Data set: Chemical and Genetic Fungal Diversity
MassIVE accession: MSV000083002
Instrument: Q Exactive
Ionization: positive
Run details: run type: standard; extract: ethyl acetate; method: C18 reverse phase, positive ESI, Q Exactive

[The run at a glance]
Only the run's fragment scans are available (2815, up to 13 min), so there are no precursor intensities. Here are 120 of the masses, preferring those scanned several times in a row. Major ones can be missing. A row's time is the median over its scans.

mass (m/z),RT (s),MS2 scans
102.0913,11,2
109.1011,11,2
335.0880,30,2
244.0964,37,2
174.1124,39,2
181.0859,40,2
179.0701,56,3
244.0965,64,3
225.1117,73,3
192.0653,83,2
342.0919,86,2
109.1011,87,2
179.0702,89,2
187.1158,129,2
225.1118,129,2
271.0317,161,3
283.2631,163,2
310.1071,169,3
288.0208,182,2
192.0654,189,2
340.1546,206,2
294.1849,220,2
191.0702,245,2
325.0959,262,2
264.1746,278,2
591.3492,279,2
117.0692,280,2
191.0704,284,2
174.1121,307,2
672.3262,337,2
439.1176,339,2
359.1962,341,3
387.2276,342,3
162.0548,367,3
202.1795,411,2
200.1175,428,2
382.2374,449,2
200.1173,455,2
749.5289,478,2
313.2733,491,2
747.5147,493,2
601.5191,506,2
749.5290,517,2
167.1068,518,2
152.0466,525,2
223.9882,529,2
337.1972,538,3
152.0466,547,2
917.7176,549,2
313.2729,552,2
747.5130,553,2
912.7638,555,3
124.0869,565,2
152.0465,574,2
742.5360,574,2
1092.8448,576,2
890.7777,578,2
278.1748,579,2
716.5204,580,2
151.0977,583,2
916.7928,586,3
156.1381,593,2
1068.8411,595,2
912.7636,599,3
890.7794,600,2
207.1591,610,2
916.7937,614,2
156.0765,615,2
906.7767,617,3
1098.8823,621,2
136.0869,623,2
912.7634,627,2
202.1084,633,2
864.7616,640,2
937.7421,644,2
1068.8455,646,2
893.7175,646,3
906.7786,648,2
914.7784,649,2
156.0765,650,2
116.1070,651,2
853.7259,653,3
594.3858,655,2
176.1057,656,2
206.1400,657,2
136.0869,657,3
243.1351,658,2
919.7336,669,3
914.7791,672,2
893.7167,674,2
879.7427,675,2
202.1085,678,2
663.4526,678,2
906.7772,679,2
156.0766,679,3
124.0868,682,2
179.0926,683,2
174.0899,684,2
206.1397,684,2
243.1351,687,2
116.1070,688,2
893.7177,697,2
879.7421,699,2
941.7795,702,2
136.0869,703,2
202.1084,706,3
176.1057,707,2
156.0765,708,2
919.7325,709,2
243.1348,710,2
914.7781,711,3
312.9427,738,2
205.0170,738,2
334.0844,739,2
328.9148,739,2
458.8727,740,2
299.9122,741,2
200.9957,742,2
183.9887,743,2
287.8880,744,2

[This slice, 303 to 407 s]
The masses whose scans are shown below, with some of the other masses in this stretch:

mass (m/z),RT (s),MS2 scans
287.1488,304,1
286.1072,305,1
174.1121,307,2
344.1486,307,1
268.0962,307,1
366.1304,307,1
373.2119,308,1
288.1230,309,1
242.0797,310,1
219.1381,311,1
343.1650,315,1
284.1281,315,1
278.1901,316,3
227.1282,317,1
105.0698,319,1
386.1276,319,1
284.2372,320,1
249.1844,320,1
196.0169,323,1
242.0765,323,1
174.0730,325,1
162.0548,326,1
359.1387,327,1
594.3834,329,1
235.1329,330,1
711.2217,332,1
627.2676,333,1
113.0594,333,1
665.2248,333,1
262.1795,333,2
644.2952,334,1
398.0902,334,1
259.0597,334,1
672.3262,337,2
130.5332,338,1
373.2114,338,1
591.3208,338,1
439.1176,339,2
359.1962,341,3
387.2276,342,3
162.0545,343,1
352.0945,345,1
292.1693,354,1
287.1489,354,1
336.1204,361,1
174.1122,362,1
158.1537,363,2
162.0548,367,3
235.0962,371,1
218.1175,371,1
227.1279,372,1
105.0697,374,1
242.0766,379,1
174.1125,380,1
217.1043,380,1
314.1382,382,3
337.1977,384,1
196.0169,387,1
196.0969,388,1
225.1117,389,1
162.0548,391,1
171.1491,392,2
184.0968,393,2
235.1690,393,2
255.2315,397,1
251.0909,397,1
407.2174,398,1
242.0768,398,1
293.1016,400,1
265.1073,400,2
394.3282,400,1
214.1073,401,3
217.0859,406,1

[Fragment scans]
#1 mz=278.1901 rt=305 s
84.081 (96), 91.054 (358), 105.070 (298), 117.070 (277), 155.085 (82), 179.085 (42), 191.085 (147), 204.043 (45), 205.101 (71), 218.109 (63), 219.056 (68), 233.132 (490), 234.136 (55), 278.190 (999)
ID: Amitriptyline, C20H23N, [M+H]+, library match (level 2). SMILES CN(C)CCC=C1c2ccccc2CCc2ccccc21

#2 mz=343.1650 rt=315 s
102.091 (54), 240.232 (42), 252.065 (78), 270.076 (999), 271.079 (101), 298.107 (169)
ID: Neutral losses: C2H7N to 298.107. Tentative composition C19H23N2O4+. Estimated probability 0.58.

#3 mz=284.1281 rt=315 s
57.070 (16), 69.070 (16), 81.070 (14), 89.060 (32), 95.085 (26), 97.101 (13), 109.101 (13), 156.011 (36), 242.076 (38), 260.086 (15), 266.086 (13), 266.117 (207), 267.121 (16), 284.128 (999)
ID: Likely formula C17H17NO3 ([M+H]+, ion C17H18NO3+). Estimated probability 0.85. Likely class: Coumarins and derivatives.
Possible structures for C17H17NO3 [M+H]+ (probability): Coumarin 334, CC(=O)c1cc2cc3c4c(c2oc1=O)CCCN4CCC3 (0.44) | Azanthromicin A, Cc1cc2c(c(C)n1)C(=O)c1c(ccc(C)c1O)C2(C)O (0.03) | other (0.53)

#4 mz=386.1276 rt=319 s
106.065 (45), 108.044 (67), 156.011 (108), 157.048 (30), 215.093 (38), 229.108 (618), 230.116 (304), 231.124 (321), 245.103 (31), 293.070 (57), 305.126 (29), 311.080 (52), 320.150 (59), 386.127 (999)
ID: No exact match. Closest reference: Sulfapyrazole, Cc1cc(NS(=O)(=O)c2ccc(N)cc2)n(-c2ccccc2)n1 ([M+H]+ 329.1067), shifted by +57.0215 (+C2H3NO). Formula C18H19N5O3S, [M+H]+. Treat the relationship as a lead only.

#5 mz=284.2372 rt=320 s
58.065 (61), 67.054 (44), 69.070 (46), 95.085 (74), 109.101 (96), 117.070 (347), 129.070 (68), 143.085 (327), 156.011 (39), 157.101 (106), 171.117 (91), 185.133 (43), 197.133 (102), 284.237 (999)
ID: Likely formula C20H29N ([M+H]+, ion C20H30N+). Estimated probability 0.90.
Possible structures for C20H29N [M+H]+ (probability): CN(C)CCC=C1c2ccccc2CCC2CCCCC12 (0.28) | other (0.72)

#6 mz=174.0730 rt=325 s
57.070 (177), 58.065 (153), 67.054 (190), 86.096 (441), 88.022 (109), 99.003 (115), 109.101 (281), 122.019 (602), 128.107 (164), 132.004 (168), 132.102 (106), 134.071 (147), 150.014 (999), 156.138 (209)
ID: Small ions: 58.065 C3H8N+. No confident formula. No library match.

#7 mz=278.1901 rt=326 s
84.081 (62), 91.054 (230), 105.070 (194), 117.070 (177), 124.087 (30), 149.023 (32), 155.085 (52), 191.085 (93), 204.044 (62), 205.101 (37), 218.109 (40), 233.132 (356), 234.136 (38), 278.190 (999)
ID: Composition C20H24N+; not identified further. Estimated probability 1.00.

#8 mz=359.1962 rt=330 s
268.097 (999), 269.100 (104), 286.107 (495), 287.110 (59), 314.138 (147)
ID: Neutral losses: C2H7N to 314.138. Tentative composition C20H27N2O4+. Some main peaks are unassigned, so the spectrum may be mixed.

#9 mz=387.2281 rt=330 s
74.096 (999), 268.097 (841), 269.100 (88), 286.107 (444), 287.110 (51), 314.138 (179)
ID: Likely formula C22H30N2O4 ([M+H]+, ion C22H31N2O4+). Estimated probability 0.90.

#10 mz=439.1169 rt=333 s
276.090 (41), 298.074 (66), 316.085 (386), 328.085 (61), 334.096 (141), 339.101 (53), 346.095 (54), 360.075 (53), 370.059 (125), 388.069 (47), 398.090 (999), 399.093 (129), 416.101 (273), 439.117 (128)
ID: Candidate ion formulas, none certain: C19H23N2O8S+ 0.38. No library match.

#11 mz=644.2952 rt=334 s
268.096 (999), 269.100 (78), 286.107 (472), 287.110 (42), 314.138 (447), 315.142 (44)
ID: Candidate ion formulas, none certain: C32H48NNaO9P+ 0.26. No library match.

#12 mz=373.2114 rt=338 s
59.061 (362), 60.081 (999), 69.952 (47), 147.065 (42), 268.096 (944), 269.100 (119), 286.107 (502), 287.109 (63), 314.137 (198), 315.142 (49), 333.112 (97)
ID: Neutral losses: C3H9N to 314.137. Small ions: 60.081 C3H10N+, 59.061 C2H7N2+. Candidate ion formulas, none certain: C21H29N2O4+ 0.37. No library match.

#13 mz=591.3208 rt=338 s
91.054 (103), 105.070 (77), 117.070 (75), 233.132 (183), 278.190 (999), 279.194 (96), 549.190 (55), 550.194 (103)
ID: Tentative composition C38H43N2O4+. Estimated probability 0.71.

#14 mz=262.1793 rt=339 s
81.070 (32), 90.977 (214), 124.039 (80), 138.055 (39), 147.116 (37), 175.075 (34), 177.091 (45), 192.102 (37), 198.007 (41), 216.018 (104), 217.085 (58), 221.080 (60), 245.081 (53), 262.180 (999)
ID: Composition C16H24NO2+; not identified further. This scan alone may not settle the call.

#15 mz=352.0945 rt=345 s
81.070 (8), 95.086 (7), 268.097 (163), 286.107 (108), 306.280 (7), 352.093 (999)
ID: Likely Coumarin 314, CCOC(=O)c1cc2cc3c4c(c2oc1=O)CCCN4CCC3 (C18H19NO4, [M+K]+). Estimated probability 0.86. Likely class: Coumarins and derivatives. Another ion of the same compound would help confirm this.

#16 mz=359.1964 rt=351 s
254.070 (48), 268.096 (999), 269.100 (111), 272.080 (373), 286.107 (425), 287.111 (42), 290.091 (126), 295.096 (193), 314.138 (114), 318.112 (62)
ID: Neutral losses: C2H7N to 314.138. Tentative composition C20H27N2O4+. Some main peaks are unassigned, so the spectrum may be mixed.

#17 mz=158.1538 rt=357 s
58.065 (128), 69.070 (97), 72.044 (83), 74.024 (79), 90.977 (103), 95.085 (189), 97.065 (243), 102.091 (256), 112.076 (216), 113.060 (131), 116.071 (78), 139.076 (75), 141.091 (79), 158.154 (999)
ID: Neutral losses: C4H8 to 102.091. Likely formula C9H19NO ([M+H]+, ion C9H20NO+).

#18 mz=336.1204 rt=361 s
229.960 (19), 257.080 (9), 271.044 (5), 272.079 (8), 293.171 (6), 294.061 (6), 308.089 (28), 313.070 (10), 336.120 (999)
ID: Neutral losses: C2H4 to 308.089. [M+Na]+ of C18H19NO4; best candidate, uncertain: Coumarin 314, CCOC(=O)c1cc2cc3c4c(c2oc1=O)CCCN4CCC3.

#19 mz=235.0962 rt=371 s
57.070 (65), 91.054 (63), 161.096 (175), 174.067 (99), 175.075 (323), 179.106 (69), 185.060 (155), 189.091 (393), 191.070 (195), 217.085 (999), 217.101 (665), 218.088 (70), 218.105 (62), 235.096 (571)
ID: Neutral losses: H2O to 217.085, CH2O2 to 189.091, C2H4O2 to 175.075, C2H2O3 to 161.096. Likely formula C13H14O4 ([M+H]+, ion C13H15O4+). Estimated probability 0.79.

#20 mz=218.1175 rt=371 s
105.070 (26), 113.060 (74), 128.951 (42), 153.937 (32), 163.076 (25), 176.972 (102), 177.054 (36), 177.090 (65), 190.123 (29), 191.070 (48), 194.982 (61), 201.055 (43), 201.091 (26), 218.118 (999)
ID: Neutral losses: NH3 to 201.091, CO to 190.123. Tentative composition C13H16NO2+. The call may need more than this one scan.

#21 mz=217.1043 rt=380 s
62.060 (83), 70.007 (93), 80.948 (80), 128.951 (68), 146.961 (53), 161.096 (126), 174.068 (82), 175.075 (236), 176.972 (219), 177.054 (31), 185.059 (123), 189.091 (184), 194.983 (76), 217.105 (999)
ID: No confident formula. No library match.

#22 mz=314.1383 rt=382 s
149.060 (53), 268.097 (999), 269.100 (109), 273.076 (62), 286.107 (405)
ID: Neutral losses: C2H4 to 286.107, C2H6O to 268.097. [M+H]+ of C18H19NO4; best candidate, uncertain: Coumarin 314, CCOC(=O)c1cc2cc3c4c(c2oc1=O)CCCN4CCC3. Estimated probability 0.61. Likely class: Coumarins and derivatives.
Possible structures for C18H19NO4 [M+H]+ (probability): Coumarin 314, CCOC(=O)c1cc2cc3c4c(c2oc1=O)CCCN4CCC3 (0.61) | other (0.39)

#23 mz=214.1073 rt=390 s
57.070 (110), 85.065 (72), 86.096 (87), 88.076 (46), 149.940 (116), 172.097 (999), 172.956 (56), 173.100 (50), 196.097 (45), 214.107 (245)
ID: Neutral losses: C2H2O to 172.097. Likely formula C10H15NO4 ([M+H]+, ion C10H16NO4+). Estimated probability 0.71.

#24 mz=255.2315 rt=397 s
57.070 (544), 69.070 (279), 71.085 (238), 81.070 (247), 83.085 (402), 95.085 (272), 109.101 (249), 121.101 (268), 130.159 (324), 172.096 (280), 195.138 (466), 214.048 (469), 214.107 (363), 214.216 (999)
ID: Composition C16H31O2+; not identified further. Estimated probability 1.00.

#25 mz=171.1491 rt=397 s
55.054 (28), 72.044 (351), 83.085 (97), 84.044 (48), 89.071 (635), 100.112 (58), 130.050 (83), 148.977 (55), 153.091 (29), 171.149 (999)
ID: Likely formula C9H18N2O ([M+H]+, ion C9H19N2O+). Estimated probability 0.93.
Possible structures for C9H18N2O [M+H]+ (probability): 3-Cyclohexyl-1,1-dimethylurea, CN(C)C(=O)NC1CCCCC1 (0.14) | other (0.86)

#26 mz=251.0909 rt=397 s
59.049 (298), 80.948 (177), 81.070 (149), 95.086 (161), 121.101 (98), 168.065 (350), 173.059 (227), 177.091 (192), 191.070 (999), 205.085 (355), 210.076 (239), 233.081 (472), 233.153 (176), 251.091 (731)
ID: Neutral losses: H2O to 233.081, CH2O2 to 205.085, C2H4O2 to 191.070, C2H2O3 to 177.091. Likely Citrinin, CC1=C2C(=COC(C)C2C)C(=O)C(C(=O)O)=C1O (C13H14O5, [M+H]+). Estimated probability 0.82.
Possible structures for C13H14O5 [M+H]+ (probability): Citrinin, CC1=C2C(=COC(C)C2C)C(=O)C(C(=O)O)=C1O (0.82) | other (0.18)

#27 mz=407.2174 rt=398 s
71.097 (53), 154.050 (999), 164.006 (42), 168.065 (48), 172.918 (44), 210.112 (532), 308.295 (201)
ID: Small ions: 154.050 C7H8NO3+. Candidate ion formulas, none certain: C21H31N2O6+ 0.50. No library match.

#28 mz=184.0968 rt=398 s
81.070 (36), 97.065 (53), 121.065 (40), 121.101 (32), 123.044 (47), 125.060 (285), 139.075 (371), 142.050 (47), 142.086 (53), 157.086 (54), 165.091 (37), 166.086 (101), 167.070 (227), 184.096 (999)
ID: Likely formula C9H13NO3 ([M+H]+, ion C9H14NO3+). Estimated probability 0.90.
Possible structures for C9H13NO3 [M+H]+ (probability): 3-Aipta, CC(=O)C1=C(O)C(C(C)C)NC1=O (0.15) | other (0.85)

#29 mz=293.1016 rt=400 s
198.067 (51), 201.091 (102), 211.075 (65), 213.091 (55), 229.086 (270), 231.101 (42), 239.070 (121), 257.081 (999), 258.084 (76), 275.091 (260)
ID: Neutral formula C15H16O6 ([M+H]+); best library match Altenuene, SMILES C12(C)CC(O)C(O)C=C1c1cc(OC)cc(O)c1C(=O)O2.

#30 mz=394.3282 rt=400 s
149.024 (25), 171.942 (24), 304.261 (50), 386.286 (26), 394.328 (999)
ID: Tentative composition C22H45NNaO3+. Another ion of the same compound would help confirm this.

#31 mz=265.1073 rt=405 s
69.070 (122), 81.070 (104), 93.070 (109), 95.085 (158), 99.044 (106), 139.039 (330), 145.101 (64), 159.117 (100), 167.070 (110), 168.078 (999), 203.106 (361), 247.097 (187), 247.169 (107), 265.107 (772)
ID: Composition C14H17O5+; not identified further. Estimated probability 1.00.

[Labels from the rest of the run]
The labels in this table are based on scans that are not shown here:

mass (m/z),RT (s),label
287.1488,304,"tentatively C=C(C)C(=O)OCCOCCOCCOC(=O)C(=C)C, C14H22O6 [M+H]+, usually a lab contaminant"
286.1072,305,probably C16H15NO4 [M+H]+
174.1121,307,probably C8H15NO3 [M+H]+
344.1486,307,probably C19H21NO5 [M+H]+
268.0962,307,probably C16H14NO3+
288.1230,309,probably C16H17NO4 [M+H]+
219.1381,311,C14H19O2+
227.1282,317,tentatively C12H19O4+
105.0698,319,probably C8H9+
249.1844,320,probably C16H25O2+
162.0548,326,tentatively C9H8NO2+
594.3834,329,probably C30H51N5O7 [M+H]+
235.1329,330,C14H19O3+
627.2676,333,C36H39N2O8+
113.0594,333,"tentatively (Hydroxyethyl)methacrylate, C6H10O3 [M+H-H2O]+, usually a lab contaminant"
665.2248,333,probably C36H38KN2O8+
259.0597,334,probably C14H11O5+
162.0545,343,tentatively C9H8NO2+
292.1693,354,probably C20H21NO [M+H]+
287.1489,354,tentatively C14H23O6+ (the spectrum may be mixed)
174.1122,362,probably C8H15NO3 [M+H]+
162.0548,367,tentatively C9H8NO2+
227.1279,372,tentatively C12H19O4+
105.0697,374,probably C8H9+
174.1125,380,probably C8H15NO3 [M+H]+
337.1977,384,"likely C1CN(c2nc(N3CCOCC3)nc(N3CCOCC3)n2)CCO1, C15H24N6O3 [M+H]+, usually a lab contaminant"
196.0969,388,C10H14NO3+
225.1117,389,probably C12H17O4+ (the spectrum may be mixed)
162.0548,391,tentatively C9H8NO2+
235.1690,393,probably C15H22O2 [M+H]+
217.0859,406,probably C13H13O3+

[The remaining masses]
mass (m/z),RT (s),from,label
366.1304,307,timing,probably [M+Na]+ of the molecule that gives 344.1486 (C19H21NO5)
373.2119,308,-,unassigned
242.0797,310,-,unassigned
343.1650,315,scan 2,tentatively C19H23N2O4+
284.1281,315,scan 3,probably C17H17NO3 [M+H]+
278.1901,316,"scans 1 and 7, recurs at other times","putatively Amitriptyline, C20H23N [M+H]+ (perhaps background, or a peak's tail)"
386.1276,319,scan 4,probably C18H19N5O3S [M+H]+
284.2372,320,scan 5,probably C20H29N [M+H]+
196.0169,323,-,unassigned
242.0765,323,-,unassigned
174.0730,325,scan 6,unassigned
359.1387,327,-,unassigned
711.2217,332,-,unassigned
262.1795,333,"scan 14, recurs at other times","probably C16H24NO2+ (perhaps background, or a peak's tail)"
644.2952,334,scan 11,unassigned
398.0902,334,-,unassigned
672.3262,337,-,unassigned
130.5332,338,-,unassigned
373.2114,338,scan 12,unassigned
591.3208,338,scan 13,tentatively C38H43N2O4+
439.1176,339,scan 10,unassigned
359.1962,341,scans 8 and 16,tentatively C20H27N2O4+ (the spectrum may be mixed)
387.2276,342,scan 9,probably C22H30N2O4 [M+H]+
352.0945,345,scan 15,"likely Coumarin 314, C18H19NO4 [M+K]+, usually a lab contaminant"
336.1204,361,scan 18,"tentatively Coumarin 314, C18H19NO4 [M+Na]+, usually a lab contaminant"
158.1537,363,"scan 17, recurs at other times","probably C9H19NO [M+H]+ (perhaps background, or a peak's tail)"
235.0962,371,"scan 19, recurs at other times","probably C13H14O4 [M+H]+ (perhaps background, or a peak's tail)"
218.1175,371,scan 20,tentatively C13H16NO2+
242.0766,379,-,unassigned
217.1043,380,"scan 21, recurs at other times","unassigned (perhaps background, or a peak's tail)"
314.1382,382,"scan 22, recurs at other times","tentatively Coumarin 314, C18H19NO4 [M+H]+, usually a lab contaminant (perhaps background, or a peak's tail)"
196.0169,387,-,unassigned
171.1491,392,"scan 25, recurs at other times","probably C9H18N2O [M+H]+ (perhaps background, or a peak's tail)"
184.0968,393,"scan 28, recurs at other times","probably C9H13NO3 [M+H]+ (perhaps background, or a peak's tail)"
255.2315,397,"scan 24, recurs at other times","C16H31O2+ (perhaps background, or a peak's tail)"
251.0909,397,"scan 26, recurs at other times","likely Citrinin, C13H14O5 [M+H]+ (perhaps background, or a peak's tail)"
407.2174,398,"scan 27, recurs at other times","unassigned (perhaps background, or a peak's tail)"
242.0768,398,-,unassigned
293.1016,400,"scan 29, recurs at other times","putatively Altenuene, C15H16O6 [M+H]+ (perhaps background, or a peak's tail)"
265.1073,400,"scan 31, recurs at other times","C14H17O5+ (perhaps background, or a peak's tail)"
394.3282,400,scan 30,tentatively C22H45NNaO3+
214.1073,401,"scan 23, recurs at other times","probably C10H15NO4 [M+H]+ (perhaps background, or a peak's tail)"

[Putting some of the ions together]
- At 307 s, 2 masses probably come from one molecule, C19H21NO5: 344.1486 [M+H]+ and 366.1304 [M+Na]+.